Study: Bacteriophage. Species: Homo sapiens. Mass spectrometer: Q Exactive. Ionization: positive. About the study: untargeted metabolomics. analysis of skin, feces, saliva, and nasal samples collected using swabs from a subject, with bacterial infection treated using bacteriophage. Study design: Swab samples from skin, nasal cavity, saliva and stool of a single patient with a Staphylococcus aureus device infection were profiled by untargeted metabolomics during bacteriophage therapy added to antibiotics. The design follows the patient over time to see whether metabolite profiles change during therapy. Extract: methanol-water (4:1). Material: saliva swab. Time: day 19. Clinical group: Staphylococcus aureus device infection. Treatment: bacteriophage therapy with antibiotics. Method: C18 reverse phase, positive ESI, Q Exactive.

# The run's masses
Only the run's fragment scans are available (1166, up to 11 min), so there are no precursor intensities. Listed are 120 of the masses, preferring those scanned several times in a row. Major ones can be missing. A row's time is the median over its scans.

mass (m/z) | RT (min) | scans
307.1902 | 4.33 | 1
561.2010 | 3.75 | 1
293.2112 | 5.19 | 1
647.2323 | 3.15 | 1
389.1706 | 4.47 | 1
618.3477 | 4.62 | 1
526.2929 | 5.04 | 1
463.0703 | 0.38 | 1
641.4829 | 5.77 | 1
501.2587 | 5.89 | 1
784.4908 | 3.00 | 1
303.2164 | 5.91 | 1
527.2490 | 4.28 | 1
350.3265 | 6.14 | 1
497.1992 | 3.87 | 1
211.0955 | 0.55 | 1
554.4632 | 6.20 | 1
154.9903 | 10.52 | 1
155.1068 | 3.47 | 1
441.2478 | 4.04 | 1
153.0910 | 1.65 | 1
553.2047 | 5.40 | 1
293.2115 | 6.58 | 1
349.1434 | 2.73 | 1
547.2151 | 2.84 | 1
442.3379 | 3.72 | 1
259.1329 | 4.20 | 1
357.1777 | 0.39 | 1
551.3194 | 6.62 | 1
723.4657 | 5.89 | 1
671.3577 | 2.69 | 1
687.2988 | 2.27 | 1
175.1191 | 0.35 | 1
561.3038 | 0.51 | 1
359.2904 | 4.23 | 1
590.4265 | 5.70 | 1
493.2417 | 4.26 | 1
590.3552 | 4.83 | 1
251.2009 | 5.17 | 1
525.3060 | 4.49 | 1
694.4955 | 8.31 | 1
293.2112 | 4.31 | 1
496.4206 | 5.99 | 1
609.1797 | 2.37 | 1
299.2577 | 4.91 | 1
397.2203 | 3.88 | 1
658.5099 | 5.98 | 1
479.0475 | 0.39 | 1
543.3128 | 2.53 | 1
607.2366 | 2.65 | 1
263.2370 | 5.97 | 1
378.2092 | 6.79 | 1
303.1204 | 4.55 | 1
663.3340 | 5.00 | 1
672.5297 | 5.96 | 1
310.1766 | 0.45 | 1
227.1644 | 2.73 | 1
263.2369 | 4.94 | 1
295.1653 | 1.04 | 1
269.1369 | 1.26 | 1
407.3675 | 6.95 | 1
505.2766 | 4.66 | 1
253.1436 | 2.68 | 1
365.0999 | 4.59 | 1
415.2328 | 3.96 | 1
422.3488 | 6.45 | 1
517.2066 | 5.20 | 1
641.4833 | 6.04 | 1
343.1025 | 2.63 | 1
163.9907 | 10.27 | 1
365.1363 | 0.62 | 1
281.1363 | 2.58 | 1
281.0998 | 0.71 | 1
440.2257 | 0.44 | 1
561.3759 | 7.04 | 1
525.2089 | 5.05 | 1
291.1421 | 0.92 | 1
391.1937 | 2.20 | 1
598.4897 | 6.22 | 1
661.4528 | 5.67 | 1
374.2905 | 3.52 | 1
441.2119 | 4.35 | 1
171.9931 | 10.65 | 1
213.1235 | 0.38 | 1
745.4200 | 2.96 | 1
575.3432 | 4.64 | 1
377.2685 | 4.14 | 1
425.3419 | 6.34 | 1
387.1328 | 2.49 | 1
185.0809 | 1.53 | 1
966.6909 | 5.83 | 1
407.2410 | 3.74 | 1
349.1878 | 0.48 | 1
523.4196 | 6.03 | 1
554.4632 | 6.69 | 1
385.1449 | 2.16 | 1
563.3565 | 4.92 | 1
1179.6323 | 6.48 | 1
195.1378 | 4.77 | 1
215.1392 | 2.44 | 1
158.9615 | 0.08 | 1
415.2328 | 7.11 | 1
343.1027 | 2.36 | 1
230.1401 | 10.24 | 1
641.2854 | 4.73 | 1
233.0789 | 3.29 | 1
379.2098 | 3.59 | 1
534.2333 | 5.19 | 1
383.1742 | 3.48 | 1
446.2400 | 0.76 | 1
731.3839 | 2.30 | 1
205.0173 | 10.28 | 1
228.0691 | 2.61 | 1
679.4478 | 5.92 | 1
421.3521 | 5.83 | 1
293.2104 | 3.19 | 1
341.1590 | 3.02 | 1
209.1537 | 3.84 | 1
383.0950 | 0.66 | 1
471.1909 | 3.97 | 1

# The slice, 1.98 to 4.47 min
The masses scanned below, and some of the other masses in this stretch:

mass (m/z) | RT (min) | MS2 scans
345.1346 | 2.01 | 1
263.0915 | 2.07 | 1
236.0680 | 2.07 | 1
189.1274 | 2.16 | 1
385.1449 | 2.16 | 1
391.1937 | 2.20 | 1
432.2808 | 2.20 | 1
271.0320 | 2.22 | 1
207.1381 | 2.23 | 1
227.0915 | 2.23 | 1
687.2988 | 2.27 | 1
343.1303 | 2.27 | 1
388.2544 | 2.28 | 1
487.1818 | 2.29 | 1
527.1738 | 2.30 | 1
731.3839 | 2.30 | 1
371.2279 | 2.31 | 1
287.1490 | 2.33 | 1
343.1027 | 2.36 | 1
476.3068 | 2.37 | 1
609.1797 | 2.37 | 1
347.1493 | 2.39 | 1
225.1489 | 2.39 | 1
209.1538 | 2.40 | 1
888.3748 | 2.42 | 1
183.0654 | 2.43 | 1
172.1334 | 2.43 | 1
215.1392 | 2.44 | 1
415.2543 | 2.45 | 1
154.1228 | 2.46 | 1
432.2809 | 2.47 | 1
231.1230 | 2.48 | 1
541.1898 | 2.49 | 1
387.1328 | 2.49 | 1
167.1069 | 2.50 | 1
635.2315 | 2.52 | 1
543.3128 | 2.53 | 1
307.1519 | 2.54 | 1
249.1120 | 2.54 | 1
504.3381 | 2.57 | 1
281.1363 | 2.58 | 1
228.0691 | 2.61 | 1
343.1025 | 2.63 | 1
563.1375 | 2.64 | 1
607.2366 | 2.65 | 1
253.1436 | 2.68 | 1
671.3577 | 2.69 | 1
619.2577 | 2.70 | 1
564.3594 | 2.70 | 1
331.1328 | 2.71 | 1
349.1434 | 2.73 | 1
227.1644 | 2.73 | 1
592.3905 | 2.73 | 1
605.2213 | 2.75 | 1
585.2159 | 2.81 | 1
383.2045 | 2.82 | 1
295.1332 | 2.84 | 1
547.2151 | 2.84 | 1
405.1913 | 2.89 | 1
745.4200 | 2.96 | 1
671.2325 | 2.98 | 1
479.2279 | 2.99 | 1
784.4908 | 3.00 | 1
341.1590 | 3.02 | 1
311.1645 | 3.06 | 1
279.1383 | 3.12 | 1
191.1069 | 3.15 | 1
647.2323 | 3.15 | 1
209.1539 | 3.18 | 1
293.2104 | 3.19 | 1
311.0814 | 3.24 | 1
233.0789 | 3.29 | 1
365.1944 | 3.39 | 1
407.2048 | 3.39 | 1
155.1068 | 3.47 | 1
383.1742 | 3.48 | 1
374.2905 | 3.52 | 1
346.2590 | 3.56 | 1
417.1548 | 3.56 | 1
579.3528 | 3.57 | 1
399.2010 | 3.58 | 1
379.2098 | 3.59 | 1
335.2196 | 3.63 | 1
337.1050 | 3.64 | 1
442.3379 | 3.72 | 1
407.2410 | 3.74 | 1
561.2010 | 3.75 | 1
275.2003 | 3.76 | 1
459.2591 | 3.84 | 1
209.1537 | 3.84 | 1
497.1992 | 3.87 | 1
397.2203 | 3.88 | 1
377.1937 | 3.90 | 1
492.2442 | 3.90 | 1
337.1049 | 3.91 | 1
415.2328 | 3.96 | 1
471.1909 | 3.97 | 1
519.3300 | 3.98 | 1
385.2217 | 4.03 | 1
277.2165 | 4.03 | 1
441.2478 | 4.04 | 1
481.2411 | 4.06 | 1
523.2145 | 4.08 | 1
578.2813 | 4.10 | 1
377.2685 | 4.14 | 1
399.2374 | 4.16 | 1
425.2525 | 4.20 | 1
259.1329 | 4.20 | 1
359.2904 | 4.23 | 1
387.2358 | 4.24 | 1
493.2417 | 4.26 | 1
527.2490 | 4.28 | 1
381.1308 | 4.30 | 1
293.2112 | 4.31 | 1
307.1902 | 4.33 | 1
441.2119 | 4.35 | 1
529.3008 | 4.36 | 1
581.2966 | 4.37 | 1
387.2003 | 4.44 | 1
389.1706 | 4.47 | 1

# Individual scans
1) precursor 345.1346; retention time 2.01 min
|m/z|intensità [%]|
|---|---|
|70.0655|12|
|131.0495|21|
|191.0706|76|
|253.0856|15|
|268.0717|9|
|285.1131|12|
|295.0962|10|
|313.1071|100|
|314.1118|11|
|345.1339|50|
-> Losses from the precursor: C2H4O2 to 285.1131. Fragments with one fitting formula: 70.0655 C4H8N+. Formula: undetermined. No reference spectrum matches.

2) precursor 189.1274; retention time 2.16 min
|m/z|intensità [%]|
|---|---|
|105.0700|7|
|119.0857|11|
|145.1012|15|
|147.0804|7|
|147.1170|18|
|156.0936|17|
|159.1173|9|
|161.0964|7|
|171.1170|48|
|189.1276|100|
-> Composition C13H17O+; not identified further. Estimated probability 1.00.
Fragment ions:
  189.1276 precursor
  171.1170 C13H15+
  161.0964 C11H13O+
  159.1173 C12H15+
  156.0936 C12H12+•
  147.1170 C11H15+
  147.0804 C10H11O+
  145.1012 C11H13+
  119.0857 C9H11+
  105.0700 C8H9+

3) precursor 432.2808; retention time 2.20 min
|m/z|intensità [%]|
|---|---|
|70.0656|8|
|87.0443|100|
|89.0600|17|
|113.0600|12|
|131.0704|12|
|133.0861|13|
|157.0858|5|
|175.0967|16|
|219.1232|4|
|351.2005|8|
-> Likely Nonaethylene glycol, OCCOCCOCCOCCOCCOCCOCCOCCOCCO (C18H38O10, [M+NH4]+). Estimated probability 0.78. Class: Organooxygen compounds.
Possible structures for C18H38O10 [M+NH4]+ (probability):
  Nonaethylene glycol, OCCOCCOCCOCCOCCOCCOCCOCCOCCO 0.78
  not listed 0.22
Fragment ions:
  351.2005 C16H31O8+
  219.1232 C10H19O5+
  175.0967 C8H15O4+
  157.0858 C8H13O3+
  133.0861 C6H13O3+ (*CCOCCOCCO)
  131.0704 C6H11O3+
  113.0600 C6H9O2+
  89.0600 C4H9O2+ (*CCOCCO)
  87.0443 C4H7O2+

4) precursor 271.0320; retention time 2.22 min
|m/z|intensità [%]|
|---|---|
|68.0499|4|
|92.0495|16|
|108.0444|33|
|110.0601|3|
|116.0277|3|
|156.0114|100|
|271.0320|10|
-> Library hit: sulfamethizole; C9H10N4O2S2; [M+H]+; Cc1nnc(NS(=O)(=O)c2ccc(N)cc2)s1.
Fragment ions:
  271.0320 precursor
  156.0114 C6H6NO2S+ (*S(=O)(=O)c1ccc(N)cc1)
  116.0277 C3H6N3S+
  110.0601 C6H8NO+
  108.0444 C6H6NO+
  92.0495 C6H6N+ (*c1ccc(N)cc1)

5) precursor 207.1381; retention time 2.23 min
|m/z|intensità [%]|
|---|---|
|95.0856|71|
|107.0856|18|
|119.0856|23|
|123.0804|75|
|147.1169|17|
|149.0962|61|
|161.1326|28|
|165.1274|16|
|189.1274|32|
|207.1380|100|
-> Composition C13H19O2+; not identified further. Estimated probability 1.00.
Fragment ions:
  207.1380 precursor
  189.1274 C13H17O+
  165.1274 C11H17O+
  161.1326 C12H17+
  149.0962 C10H13O+
  147.1169 C11H15+
  123.0804 C8H11O+
  119.0856 C9H11+
  107.0856 C8H11+
  95.0856 C7H11+

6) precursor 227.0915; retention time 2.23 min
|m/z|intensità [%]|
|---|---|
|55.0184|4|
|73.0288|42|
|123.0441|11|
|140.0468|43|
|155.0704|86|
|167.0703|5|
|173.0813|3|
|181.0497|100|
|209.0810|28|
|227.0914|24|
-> Likely COc1cc(C(=O)CCO)cc(OC)c1O (C11H14O5, [M+H]+). Estimated probability 0.73. Class: Organooxygen compounds.
Possible structures for C11H14O5 [M+H]+ (probability):
  COc1cc(C(=O)CCO)cc(OC)c1O 0.73
  not listed 0.27
Fragment ions:
  227.0914 precursor
  209.0810 C11H13O4+
  181.0497 C9H9O4+
  167.0703 C9H11O3+
  155.0704 C8H11O3+ (*c1cc(OC)c(O)c(OC)c1)
  140.0468 C7H8O3+•
  123.0441 C7H7O2+
  73.0288 C3H5O2+
  55.0184 C3H3O+

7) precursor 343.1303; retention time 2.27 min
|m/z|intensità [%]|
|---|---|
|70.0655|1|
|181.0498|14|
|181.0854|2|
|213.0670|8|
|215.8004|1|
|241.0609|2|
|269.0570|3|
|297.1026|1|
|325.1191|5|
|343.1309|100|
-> Losses from the precursor: H2O to 325.1191. Fragments with one fitting formula: 70.0655 C4H8N+. Formula: undetermined. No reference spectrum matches.

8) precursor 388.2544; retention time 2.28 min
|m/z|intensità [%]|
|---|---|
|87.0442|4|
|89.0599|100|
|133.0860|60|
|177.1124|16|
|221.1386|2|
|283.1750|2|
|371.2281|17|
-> C16H34O9, seen as [M+NH4]+; assigned to Octaethylene glycol, OCCOCCOCCOCCOCCOCCOCCOCCO. Estimated probability 0.91.
Possible structures for C16H34O9 [M+NH4]+ (probability):
  Octaethylene glycol, OCCOCCOCCOCCOCCOCCOCCOCCO 0.91
  not listed 0.09
Fragment ions:
  371.2281 C16H35O9+
  177.1124 C8H17O4+ (*CCOCCOCCOCCO)
  133.0860 C6H13O3+ (*CCOCCOCCO)
  89.0599 C4H9O2+ (*CCOCCO)

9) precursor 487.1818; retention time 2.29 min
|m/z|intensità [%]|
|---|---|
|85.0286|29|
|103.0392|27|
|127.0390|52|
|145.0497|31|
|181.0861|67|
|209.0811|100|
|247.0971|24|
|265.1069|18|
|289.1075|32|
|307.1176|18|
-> Composition C22H31O12+; not identified further. Estimated probability 0.98.
Fragment ions:
  307.1176 C16H19O6+
  289.1075 C16H17O5+
  265.1069 C14H17O5+
  247.0971 C14H15O4+
  209.0811 C11H13O4+
  181.0861 C10H13O3+
  145.0497 C6H9O4+
  127.0390 C6H7O3+
  103.0392 C4H7O3+
  85.0286 C4H5O2+

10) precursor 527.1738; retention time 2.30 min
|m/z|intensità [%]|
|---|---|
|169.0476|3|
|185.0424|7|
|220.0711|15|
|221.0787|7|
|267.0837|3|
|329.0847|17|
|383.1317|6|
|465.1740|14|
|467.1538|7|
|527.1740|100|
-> Likely formula C22H32O13 ([M+Na]+, ion C22H32NaO13+). Estimated probability 0.98. Class: Saccharolipids.
Possible structures for C22H32O13 [M+Na]+ (probability):
  COc1cc(CCO)cc(OC)c1OC1OC(COC(=O)CC(C)(O)CC(=O)O)C(O)C(O)C1O (in silico) 0.10
  COc1cc(CC(O)CO)ccc1OC1OC(COC(=O)CC(C)(O)CC(=O)O)C(O)C(O)C1O (in silico) 0.04
  not listed 0.86
Fragment ions:
  527.1740 precursor
  467.1538 C20H28NaO11+
  465.1740 C21H30NaO10+
  383.1317 C16H24NaO9+
  329.0847 C12H18NaO9+
  267.0837 C11H16NaO6+
  221.0787 C10H14NaO4+
  220.0711 C10H13NaO4+•
  185.0424 C6H10NaO5+
  169.0476 C6H10NaO4+

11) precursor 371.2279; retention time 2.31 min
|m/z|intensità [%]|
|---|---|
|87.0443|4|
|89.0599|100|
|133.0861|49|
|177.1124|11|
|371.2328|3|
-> Elutes with scan 8, and the two masses fit one molecule, C16H34O9, as [M+NH4]+ there and [M+H]+ here. That would make the ion C16H35O9+.
Fragment ions:
  177.1124 C8H17O4+
  133.0861 C6H13O3+
  89.0599 C4H9O2+

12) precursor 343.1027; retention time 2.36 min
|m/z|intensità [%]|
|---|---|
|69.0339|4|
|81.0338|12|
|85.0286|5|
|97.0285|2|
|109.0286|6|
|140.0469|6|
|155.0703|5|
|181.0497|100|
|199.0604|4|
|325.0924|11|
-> Tentatively COc1cc(C(=O)OCC2OC(O)C(O)C(O)C2O)cc(OC)c1O or a related isomer (C15H20O10, [M+H-H2O]+). Estimated probability 0.59. Class: Tannins.
Fragment ions:
  325.0924 C15H17O8+
  181.0497 C9H9O4+
  155.0703 C8H11O3+
  109.0286 C6H5O2+
  85.0286 C4H5O2+
  81.0338 C5H5O+
  69.0339 C4H5O+

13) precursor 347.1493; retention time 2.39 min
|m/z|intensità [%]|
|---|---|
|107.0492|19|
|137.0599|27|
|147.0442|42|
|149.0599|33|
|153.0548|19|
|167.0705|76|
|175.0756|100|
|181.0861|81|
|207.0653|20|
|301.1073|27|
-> Composition C19H23O6+; not identified further. Estimated probability 1.00.
Fragment ions:
  301.1073 C17H17O5+
  207.0653 C11H11O4+
  181.0861 C10H13O3+
  175.0756 C11H11O2+
  167.0705 C9H11O3+
  153.0548 C8H9O3+
  149.0599 C9H9O2+
  147.0442 C9H7O2+
  137.0599 C8H9O2+
  107.0492 C7H7O+

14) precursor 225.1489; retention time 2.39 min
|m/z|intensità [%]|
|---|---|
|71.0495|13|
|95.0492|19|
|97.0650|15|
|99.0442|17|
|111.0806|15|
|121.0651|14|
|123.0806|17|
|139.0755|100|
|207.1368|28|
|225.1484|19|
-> Likely formula C13H20O3 ([M+H]+, ion C13H21O3+). Estimated probability 0.75.
Fragment ions:
  225.1484 precursor
  139.0755 C8H11O2+
  123.0806 C8H11O+
  121.0651 C8H9O+
  111.0806 C7H11O+
  99.0442 C5H7O2+
  97.0650 C6H9O+
  95.0492 C6H7O+
  71.0495 C4H7O+

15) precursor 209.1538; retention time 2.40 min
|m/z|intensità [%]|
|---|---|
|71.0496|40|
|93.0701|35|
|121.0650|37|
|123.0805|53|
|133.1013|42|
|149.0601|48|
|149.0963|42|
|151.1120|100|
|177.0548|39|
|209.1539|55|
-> Composition C13H21O2+; not identified further. Estimated probability 1.00.
Fragment ions:
  209.1539 precursor
  151.1120 C10H15O+
  149.0963 C10H13O+
  133.1013 C10H13+
  123.0805 C8H11O+
  121.0650 C8H9O+
  93.0701 C7H9+
  71.0496 C4H7O+

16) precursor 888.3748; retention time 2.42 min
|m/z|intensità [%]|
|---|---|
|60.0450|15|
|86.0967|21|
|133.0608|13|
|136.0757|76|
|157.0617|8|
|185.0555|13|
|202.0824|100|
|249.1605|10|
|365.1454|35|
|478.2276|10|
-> Likely formula C39H53N9O15 ([M+H]+, ion C39H54N9O15+). Estimated probability 0.90. Class: Peptidomimetics.
Fragment ions:
  249.1605 C14H21N2O2+
  202.0824 C7H12N3O4+
  185.0555 C7H9N2O4+
  157.0617 C6H9N2O3+
  136.0757 C8H10NO+
  133.0608 C4H9N2O3+
  86.0967 C5H12N+
  60.0450 C2H6NO+

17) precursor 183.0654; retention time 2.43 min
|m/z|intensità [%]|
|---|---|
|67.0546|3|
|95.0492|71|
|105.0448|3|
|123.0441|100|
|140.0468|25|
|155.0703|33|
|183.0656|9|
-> Syringaldehyde, C9H10O4, [M+H]+, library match (level 2). SMILES COc1cc(C=O)cc(OC)c1O Stereochemistry is not determined. Class: Benzenoids / Phenols.
Fragment ions:
  183.0656 precursor
  155.0703 C8H11O3+
  140.0468 C7H8O3+•
  123.0441 C7H7O2+
  95.0492 C6H7O+
  67.0546 C5H7+

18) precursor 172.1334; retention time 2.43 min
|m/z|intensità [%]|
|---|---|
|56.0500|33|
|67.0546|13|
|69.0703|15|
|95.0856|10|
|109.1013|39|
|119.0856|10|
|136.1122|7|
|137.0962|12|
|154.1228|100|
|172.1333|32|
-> Composition C9H18NO2+; not identified further. May be an in-source fragment. Estimated probability 1.00.
Fragment ions:
  172.1333 precursor
  154.1228 C9H16NO+
  137.0962 C9H13O+
  136.1122 C9H14N+
  119.0856 C9H11+
  109.1013 C8H13+
  95.0856 C7H11+
  69.0703 C5H9+
  67.0546 C5H7+
  56.0500 C3H6N+

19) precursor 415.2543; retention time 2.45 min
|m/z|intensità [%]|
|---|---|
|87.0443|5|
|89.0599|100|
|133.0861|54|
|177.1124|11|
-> [M+H]+ of C18H38O10. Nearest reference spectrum Nonaethylene glycol, OCCOCCOCCOCCOCCOCCOCCOCCOCCO; the fit is partial, so an isomer is as likely.
Fragment ions:
  177.1124 C8H17O4+
  133.0861 C6H13O3+
  89.0599 C4H9O2+
  87.0443 C4H7O2+

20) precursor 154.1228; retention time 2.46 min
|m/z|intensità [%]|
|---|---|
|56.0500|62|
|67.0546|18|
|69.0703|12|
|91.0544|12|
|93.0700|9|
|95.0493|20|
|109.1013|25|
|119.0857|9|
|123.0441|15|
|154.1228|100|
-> Composition C9H16NO+; not identified further. May be an in-source fragment. Estimated probability 1.00.
Fragment ions:
  154.1228 precursor
  119.0857 C9H11+
  109.1013 C8H13+
  95.0493 C6H7O+
  93.0700 C7H9+
  91.0544 C7H7+
  69.0703 C5H9+
  67.0546 C5H7+
  56.0500 C3H6N+

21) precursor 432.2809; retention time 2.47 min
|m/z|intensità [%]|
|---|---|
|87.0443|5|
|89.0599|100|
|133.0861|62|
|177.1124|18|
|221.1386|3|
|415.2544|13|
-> Elutes with scan 19, and together they fit one molecule, C18H38O10, as [M+H]+ there and [M+NH4]+ here. Likely Nonaethylene glycol, OCCOCCOCCOCCOCCOCCOCCOCCOCCO (C18H38O10, [M+NH4]+). Estimated probability 0.88.
Possible structures for C18H38O10 [M+NH4]+ (probability):
  Nonaethylene glycol, OCCOCCOCCOCCOCCOCCOCCOCCOCCO 0.88
  not listed 0.12
Fragment ions:
  415.2544 C18H39O10+
  177.1124 C8H17O4+ (*CCOCCOCCOCCO)
  133.0861 C6H13O3+ (*CCOCCOCCO)
  89.0599 C4H9O2+ (*CCOCCO)
  87.0443 C4H7O2+

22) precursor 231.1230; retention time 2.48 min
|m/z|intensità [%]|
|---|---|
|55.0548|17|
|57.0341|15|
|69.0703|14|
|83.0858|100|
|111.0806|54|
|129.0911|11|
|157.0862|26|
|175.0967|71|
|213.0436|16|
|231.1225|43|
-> Composition C11H19O5+; not identified further. Estimated probability 0.99.
Possible structures for C11H18O5 [M+H]+ (probability):
  8-(oxiran-2-ylmethoxy)-8-oxooctanoic acid, O=C(O)CCCCCCC(=O)OCC1CO1 0.24
  O=C1CCCCCCC(=O)OC(CO)CO1 (in silico) 0.03
  not listed 0.73
Fragment ions:
  231.1225 precursor
  175.0967 C8H15O4+
  157.0862 C8H13O3+
  129.0911 C7H13O2+
  111.0806 C7H11O+
  83.0858 C6H11+
  69.0703 C5H9+
  57.0341 C3H5O+
  55.0548 C4H7+

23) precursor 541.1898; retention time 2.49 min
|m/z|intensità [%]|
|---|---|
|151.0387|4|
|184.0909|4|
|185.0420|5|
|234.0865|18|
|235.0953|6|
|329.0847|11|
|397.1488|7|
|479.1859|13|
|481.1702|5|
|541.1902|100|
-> Likely formula C23H34O13 ([M+Na]+, ion C23H34NaO13+). Estimated probability 0.98. Class: Saccharolipids.
Possible structures for C23H34O13 [M+Na]+ (probability):
  COc1cc(CCCO)cc(OC)c1OC1OC(COC(=O)CC(C)(O)CC(=O)O)C(O)C(O)C1O (in silico) 0.21
  not listed 0.79
Fragment ions:
  541.1902 precursor
  397.1488 C19H25O9+
  329.0847 C12H18NaO9+
  234.0865 C11H15NaO4+•
  185.0420 C6H10NaO5+
  151.0387 C8H7O3+

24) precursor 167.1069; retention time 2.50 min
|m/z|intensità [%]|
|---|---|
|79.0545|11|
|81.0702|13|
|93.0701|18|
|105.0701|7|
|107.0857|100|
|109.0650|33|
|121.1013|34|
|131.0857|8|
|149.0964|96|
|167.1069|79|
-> Composition C10H15O2+; not identified further. Estimated probability 1.00.
Fragment ions:
  167.1069 precursor
  149.0964 C10H13O+
  131.0857 C10H11+
  121.1013 C9H13+
  109.0650 C7H9O+
  107.0857 C8H11+
  105.0701 C8H9+
  93.0701 C7H9+
  81.0702 C6H9+
  79.0545 C6H7+

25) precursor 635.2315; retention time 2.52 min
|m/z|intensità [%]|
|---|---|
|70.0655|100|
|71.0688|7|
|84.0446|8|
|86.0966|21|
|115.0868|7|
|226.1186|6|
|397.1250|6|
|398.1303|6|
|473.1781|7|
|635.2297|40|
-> Fragments with one fitting formula: 115.0868 C5H11N2O+, 86.0966 C5H12N+, 84.0446 C4H6NO+, 70.0655 C4H8N+. Often a marker: 86.0966 (leucine or isoleucine immonium), 70.0655 (proline immonium); isomers are possible. Formula: undetermined. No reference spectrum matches.

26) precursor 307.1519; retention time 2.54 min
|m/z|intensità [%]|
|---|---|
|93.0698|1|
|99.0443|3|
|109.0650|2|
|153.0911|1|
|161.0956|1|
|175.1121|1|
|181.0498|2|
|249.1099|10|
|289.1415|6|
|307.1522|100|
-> Likely formula C15H24O5 ([M+Na]+, ion C15H24NaO5+). Estimated probability 0.99.
Possible structures for C15H24O5 [M+Na]+ (probability):
  Oxytropiol D, CC(C)C1=CC2C(C(O)CC2(C)O)C(O)(CO)CC1=O 0.07
  Dihydroartemisinin, CC1CCC2C(C)C(O)OC3OC4(C)CCC1C32OO4 0.06
  not listed 0.87
Fragment ions:
  307.1522 precursor
  289.1415 C15H22NaO4+
  249.1099 C12H18NaO4+
  181.0498 C9H9O4+
  175.1121 C12H15O+
  161.0956 C11H13O+
  153.0911 C9H13O2+
  109.0650 C7H9O+
  99.0443 C5H7O2+
  93.0698 C7H9+

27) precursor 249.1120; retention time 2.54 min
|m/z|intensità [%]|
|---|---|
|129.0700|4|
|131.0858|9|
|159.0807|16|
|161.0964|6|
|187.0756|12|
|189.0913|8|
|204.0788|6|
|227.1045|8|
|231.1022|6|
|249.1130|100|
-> Composition C14H17O4+; not identified further. Estimated probability 1.00.
Fragment ions:
  249.1130 precursor
  231.1022 C14H15O3+
  204.0788 C12H12O3+•
  189.0913 C12H13O2+
  187.0756 C12H11O2+
  161.0964 C11H13O+
  159.0807 C11H11O+
  131.0858 C10H11+
  129.0700 C10H9+

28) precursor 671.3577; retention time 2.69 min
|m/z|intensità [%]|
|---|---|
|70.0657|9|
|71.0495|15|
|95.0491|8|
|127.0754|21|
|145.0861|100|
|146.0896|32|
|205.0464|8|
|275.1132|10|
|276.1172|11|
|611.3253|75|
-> Fragments with one fitting formula: 145.0861 C7H13O3+, 127.0754 C7H11O2+, 95.0491 C6H7O+, 71.0495 C4H7O+, 70.0657 C4H8N+. Formula: undetermined. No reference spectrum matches.

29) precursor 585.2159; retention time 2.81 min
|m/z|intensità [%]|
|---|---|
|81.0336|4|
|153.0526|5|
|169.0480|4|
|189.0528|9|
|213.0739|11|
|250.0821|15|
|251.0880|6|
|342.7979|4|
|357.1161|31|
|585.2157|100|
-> Fragments with one fitting formula: 81.0336 C5H5O+. Formula: undetermined. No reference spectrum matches.

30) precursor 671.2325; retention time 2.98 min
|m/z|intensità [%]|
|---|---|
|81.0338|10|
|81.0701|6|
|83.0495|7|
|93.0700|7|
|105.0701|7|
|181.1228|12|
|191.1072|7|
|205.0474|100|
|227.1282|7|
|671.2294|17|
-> Fragments with one fitting formula: 105.0701 C8H9+, 93.0700 C7H9+, 83.0495 C5H7O+, 81.0701 C6H9+, 81.0338 C5H5O+. Formula: undetermined. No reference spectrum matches.

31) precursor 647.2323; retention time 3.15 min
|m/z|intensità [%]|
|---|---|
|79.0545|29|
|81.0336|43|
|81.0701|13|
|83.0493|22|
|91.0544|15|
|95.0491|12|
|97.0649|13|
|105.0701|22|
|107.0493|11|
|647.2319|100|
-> Fragments with one fitting formula: 107.0493 C7H7O+, 105.0701 C8H9+, 97.0649 C6H9O+, 95.0491 C6H7O+, 91.0544 C7H7+, 83.0493 C5H7O+, 81.0701 C6H9+, 81.0336 C5H5O+, 79.0545 C6H7+. Often a marker: 91.0544 (benzyl or tropylium); isomers are possible. Formula: undetermined. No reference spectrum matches.

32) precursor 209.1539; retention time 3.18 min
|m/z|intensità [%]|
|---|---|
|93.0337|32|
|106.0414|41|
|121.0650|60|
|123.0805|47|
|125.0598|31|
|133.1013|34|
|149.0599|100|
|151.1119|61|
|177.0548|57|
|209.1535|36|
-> Likely formula C13H20O2 ([M+H]+, ion C13H21O2+). Estimated probability 0.91.
Fragment ions:
  209.1535 precursor
  151.1119 C10H15O+
  133.1013 C10H13+
  125.0598 C7H9O2+
  123.0805 C8H11O+
  121.0650 C8H9O+
  106.0414 C7H6O+•
  93.0337 C6H5O+

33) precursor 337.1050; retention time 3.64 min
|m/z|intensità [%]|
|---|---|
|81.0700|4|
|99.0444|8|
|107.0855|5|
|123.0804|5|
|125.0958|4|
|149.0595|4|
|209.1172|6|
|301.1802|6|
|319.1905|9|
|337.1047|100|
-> Ion formula probably C15H22KO6+. Estimated probability 0.56.
Fragment ions:
  337.1047 precursor
  209.1172 C12H17O3+
  149.0595 C9H9O2+
  125.0958 C8H13O+
  123.0804 C8H11O+
  107.0855 C8H11+
  99.0444 C5H7O2+
  81.0700 C6H9+

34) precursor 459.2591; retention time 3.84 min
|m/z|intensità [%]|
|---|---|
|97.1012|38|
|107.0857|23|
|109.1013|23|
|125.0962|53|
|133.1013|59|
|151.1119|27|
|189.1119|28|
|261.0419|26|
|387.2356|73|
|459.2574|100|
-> Ion formula probably C23H39O9+. Estimated probability 0.83.
Fragment ions:
  459.2574 precursor
  189.1119 C9H17O4+
  151.1119 C10H15O+
  133.1013 C10H13+
  125.0962 C8H13O+
  109.1013 C8H13+
  107.0857 C8H11+
  97.1012 C7H13+

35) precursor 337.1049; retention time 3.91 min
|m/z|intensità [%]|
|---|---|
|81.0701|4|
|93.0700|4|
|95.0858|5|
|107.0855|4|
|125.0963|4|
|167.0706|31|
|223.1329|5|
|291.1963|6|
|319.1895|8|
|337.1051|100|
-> Ion formula probably C18H18NaO5+. A better scan would help confirm this. Estimated probability 0.81.
Fragment ions:
  337.1051 precursor
  167.0706 C9H11O3+
  125.0963 C8H13O+
  107.0855 C8H11+
  95.0858 C7H11+
  93.0700 C7H9+
  81.0701 C6H9+

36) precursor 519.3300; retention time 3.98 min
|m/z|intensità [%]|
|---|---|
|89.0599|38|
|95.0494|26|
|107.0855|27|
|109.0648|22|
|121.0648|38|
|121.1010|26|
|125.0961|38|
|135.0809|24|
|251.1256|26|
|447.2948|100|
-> Ion formula probably C30H47O7+. A better scan would help confirm this. Estimated probability 0.51.
Possible structures for C30H46O7 [M+H]+ (probability):
  Cucurbitacin F, CC(C)(O)C=CC(=O)C(C)(O)C1C(O)CC2(C)C3CC=C4C(CC(O)C(O)C4(C)C)C3(C)C(=O)CC12C 0.11
  not listed 0.89
Fragment ions:
  135.0809 C9H11O+
  125.0961 C8H13O+
  121.1010 C9H13+
  121.0648 C8H9O+
  109.0648 C7H9O+
  107.0855 C8H11+
  95.0494 C6H7O+

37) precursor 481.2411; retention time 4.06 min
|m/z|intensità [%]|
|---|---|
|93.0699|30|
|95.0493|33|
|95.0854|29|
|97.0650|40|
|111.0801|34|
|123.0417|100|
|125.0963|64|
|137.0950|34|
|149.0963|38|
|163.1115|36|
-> Fragments with one fitting formula: 163.1115 C11H15O+, 149.0963 C10H13O+, 125.0963 C8H13O+, 97.0650 C6H9O+, 95.0854 C7H11+, 95.0493 C6H7O+, 93.0699 C7H9+. Candidate ion formulas, none certain: C23H38NaO9+ 0.21. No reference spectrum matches.

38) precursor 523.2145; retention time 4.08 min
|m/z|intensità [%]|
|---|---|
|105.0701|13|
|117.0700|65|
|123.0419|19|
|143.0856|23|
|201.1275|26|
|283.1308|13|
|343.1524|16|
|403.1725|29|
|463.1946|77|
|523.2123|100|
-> Losses from the precursor: C2H4O2 to 463.1946, C6H12O6 to 343.1524. Fragments with one fitting formula: 143.0856 C11H11+, 117.0700 C9H9+, 105.0701 C8H9+. Candidate ion formulas, none certain: C24H36NaO11+ 0.28. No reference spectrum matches.

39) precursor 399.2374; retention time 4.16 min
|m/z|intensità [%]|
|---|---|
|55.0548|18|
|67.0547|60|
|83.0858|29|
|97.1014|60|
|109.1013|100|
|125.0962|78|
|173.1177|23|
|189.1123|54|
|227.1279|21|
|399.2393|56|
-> Likely formula C21H34O7 ([M+H]+, ion C21H35O7+). Estimated probability 0.72.
Fragment ions:
  399.2393 precursor
  227.1279 C12H19O4+
  189.1123 C9H17O4+
  173.1177 C9H17O3+
  125.0962 C8H13O+
  109.1013 C8H13+
  97.1014 C7H13+
  83.0858 C6H11+
  67.0547 C5H7+
  55.0548 C4H7+

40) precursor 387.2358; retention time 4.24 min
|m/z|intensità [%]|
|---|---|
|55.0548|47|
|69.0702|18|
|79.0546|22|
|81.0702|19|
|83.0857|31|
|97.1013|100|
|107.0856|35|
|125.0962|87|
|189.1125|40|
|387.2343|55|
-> Fragments with one fitting formula: 125.0962 C8H13O+, 107.0856 C8H11+, 97.1013 C7H13+, 83.0857 C6H11+, 81.0702 C6H9+, 79.0546 C6H7+, 69.0702 C5H9+, 55.0548 C4H7+. Candidate ion formulas, none certain: C18H36NaO7+ 0.16. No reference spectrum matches.

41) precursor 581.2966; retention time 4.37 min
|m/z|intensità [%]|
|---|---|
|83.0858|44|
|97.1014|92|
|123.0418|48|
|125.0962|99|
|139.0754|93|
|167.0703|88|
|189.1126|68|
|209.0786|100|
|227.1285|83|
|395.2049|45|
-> Fragments with one fitting formula: 125.0962 C8H13O+, 97.1014 C7H13+, 83.0858 C6H11+. Candidate ion formulas, none certain: C28H47ClN2NaO7+ 0.09. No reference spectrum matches.

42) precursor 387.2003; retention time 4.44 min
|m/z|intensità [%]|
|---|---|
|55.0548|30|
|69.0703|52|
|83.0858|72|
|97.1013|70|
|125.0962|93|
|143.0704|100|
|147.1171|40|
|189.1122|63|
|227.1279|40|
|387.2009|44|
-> Likely formula C19H30O8 ([M+H]+, ion C19H31O8+). Estimated probability 0.78.
Fragment ions:
  387.2009 precursor
  227.1279 C12H19O4+
  189.1122 C9H17O4+
  147.1171 C11H15+
  143.0704 C7H11O3+
  125.0962 C8H13O+
  97.1013 C7H13+
  83.0858 C6H11+
  69.0703 C5H9+
  55.0548 C4H7+

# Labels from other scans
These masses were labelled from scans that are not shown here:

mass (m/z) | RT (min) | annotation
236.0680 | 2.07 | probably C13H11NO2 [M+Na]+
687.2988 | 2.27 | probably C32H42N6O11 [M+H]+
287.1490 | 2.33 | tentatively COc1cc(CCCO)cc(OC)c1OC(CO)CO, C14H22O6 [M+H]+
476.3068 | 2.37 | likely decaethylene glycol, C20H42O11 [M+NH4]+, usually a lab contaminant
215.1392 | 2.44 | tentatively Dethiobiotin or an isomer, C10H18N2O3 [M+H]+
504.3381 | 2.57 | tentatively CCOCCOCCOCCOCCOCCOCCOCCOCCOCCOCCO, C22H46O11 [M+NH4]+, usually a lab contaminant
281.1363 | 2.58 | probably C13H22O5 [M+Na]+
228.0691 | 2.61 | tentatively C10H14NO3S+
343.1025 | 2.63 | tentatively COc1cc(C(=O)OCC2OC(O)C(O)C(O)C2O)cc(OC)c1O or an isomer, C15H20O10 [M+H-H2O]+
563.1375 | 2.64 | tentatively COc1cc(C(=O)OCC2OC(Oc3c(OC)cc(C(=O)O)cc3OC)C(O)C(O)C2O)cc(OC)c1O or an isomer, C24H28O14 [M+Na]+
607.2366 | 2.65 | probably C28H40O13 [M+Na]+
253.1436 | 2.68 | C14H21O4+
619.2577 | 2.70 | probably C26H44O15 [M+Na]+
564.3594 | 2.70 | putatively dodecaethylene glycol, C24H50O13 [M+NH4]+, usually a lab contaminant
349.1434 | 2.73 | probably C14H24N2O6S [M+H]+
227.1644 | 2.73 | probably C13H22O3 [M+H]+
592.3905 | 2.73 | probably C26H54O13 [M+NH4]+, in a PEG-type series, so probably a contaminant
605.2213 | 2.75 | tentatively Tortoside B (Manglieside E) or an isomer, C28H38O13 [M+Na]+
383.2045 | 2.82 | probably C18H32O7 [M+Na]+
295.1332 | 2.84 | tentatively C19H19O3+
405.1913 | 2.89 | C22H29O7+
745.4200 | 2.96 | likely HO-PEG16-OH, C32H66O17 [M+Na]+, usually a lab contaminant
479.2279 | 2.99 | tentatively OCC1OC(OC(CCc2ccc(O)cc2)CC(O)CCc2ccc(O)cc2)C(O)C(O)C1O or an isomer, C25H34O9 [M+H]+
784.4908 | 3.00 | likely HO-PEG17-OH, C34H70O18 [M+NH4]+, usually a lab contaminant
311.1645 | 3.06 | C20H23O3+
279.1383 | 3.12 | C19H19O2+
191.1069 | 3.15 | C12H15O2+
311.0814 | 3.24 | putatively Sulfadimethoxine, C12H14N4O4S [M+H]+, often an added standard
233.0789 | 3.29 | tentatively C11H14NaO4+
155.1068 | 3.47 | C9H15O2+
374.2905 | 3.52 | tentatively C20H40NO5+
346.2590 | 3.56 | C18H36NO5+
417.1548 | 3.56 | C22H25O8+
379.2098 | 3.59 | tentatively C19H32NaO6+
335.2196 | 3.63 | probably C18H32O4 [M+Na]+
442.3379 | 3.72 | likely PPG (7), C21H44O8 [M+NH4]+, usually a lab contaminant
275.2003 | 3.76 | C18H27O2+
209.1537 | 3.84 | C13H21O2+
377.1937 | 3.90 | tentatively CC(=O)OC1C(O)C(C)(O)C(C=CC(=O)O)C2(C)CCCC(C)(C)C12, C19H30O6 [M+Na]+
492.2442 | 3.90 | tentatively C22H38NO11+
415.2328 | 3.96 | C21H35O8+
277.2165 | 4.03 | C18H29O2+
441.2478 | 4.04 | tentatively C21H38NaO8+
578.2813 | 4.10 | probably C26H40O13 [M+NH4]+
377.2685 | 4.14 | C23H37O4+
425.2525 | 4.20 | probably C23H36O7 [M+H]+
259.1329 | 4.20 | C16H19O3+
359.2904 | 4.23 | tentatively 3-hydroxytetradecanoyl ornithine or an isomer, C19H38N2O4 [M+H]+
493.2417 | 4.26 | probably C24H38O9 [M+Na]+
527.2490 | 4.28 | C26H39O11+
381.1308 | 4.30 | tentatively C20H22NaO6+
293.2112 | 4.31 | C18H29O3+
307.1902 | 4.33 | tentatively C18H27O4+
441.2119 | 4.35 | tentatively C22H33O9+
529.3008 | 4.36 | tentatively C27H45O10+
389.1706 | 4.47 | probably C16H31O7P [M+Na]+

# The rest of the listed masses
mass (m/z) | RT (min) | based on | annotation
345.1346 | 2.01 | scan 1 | unknown
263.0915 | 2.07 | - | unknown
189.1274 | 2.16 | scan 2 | C13H17O+
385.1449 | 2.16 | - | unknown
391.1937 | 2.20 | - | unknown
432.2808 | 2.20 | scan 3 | likely Nonaethylene glycol, C18H38O10 [M+NH4]+, usually a lab contaminant
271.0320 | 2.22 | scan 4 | putatively sulfamethizole, C9H10N4O2S2 [M+H]+, often an added standard
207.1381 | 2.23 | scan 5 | C13H19O2+
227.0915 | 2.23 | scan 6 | likely COc1cc(C(=O)CCO)cc(OC)c1O, C11H14O5 [M+H]+
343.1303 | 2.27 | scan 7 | unknown
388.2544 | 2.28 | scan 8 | Octaethylene glycol, C16H34O9 [M+NH4]+, usually a lab contaminant
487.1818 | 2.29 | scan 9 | C22H31O12+
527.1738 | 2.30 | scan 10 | probably C22H32O13 [M+Na]+
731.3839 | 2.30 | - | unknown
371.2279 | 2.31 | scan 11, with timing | probably [M+H]+ of the molecule that gives 388.2544 (Octaethylene glycol), usually a lab contaminant
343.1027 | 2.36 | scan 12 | tentatively COc1cc(C(=O)OCC2OC(O)C(O)C(O)C2O)cc(OC)c1O or an isomer, C15H20O10 [M+H-H2O]+
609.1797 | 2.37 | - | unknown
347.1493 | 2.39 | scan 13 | C19H23O6+
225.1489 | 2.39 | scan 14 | probably C13H20O3 [M+H]+
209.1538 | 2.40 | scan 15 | C13H21O2+
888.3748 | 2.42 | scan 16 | probably C39H53N9O15 [M+H]+
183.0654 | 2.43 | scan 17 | putatively Syringaldehyde, C9H10O4 [M+H]+
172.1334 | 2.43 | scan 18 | C9H18NO2+
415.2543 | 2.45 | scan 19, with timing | probably [M+H]+ of the molecule that gives 432.2809 (likely Nonaethylene glycol), usually a lab contaminant
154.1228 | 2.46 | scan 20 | C9H16NO+
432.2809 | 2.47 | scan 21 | likely Nonaethylene glycol, C18H38O10 [M+NH4]+, usually a lab contaminant
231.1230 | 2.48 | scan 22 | C11H19O5+
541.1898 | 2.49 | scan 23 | probably C23H34O13 [M+Na]+
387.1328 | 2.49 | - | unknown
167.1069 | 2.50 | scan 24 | C10H15O2+
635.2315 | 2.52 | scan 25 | unknown
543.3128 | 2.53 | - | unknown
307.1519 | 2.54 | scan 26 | probably C15H24O5 [M+Na]+
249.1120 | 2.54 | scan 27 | C14H17O4+
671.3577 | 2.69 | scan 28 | unknown
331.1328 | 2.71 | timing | probably [M+H-H2O]+ of the molecule that gives 349.1434 (C14H24N2O6S)
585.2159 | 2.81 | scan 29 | unknown
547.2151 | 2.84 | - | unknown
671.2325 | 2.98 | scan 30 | unknown
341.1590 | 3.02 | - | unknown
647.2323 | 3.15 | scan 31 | unknown
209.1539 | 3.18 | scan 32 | probably C13H20O2 [M+H]+
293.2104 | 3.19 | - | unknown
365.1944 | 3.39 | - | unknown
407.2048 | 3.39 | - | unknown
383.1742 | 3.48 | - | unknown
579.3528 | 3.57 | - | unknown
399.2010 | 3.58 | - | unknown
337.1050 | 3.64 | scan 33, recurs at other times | tentatively C15H22KO6+ (perhaps background, or a peak's tail)
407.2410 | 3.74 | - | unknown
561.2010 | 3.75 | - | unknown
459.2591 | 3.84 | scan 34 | tentatively C23H39O9+
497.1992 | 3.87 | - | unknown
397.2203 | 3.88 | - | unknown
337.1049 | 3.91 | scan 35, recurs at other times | tentatively C18H18NaO5+ (perhaps background, or a peak's tail)
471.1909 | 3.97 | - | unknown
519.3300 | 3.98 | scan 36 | tentatively C30H47O7+
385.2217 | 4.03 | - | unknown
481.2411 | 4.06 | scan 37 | unknown
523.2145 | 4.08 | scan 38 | unknown
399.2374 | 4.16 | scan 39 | probably C21H34O7 [M+H]+
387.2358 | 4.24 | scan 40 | unknown
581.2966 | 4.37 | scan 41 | unknown
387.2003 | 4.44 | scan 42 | probably C19H30O8 [M+H]+

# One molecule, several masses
- At 2.28 min, 2 masses probably come from one molecule, Octaethylene glycol (C16H34O9), usually a lab contaminant: 388.2544 [M+NH4]+ and 371.2279 [M+H]+.
- At 2.47 min, 2 masses probably come from one molecule, likely Nonaethylene glycol (C18H38O10), usually a lab contaminant: 432.2809 [M+NH4]+ and 415.2543 [M+H]+.
- At 2.73 min, 2 masses probably come from one molecule, C14H24N2O6S: 349.1434 [M+H]+ and 331.1328 [M+H-H2O]+.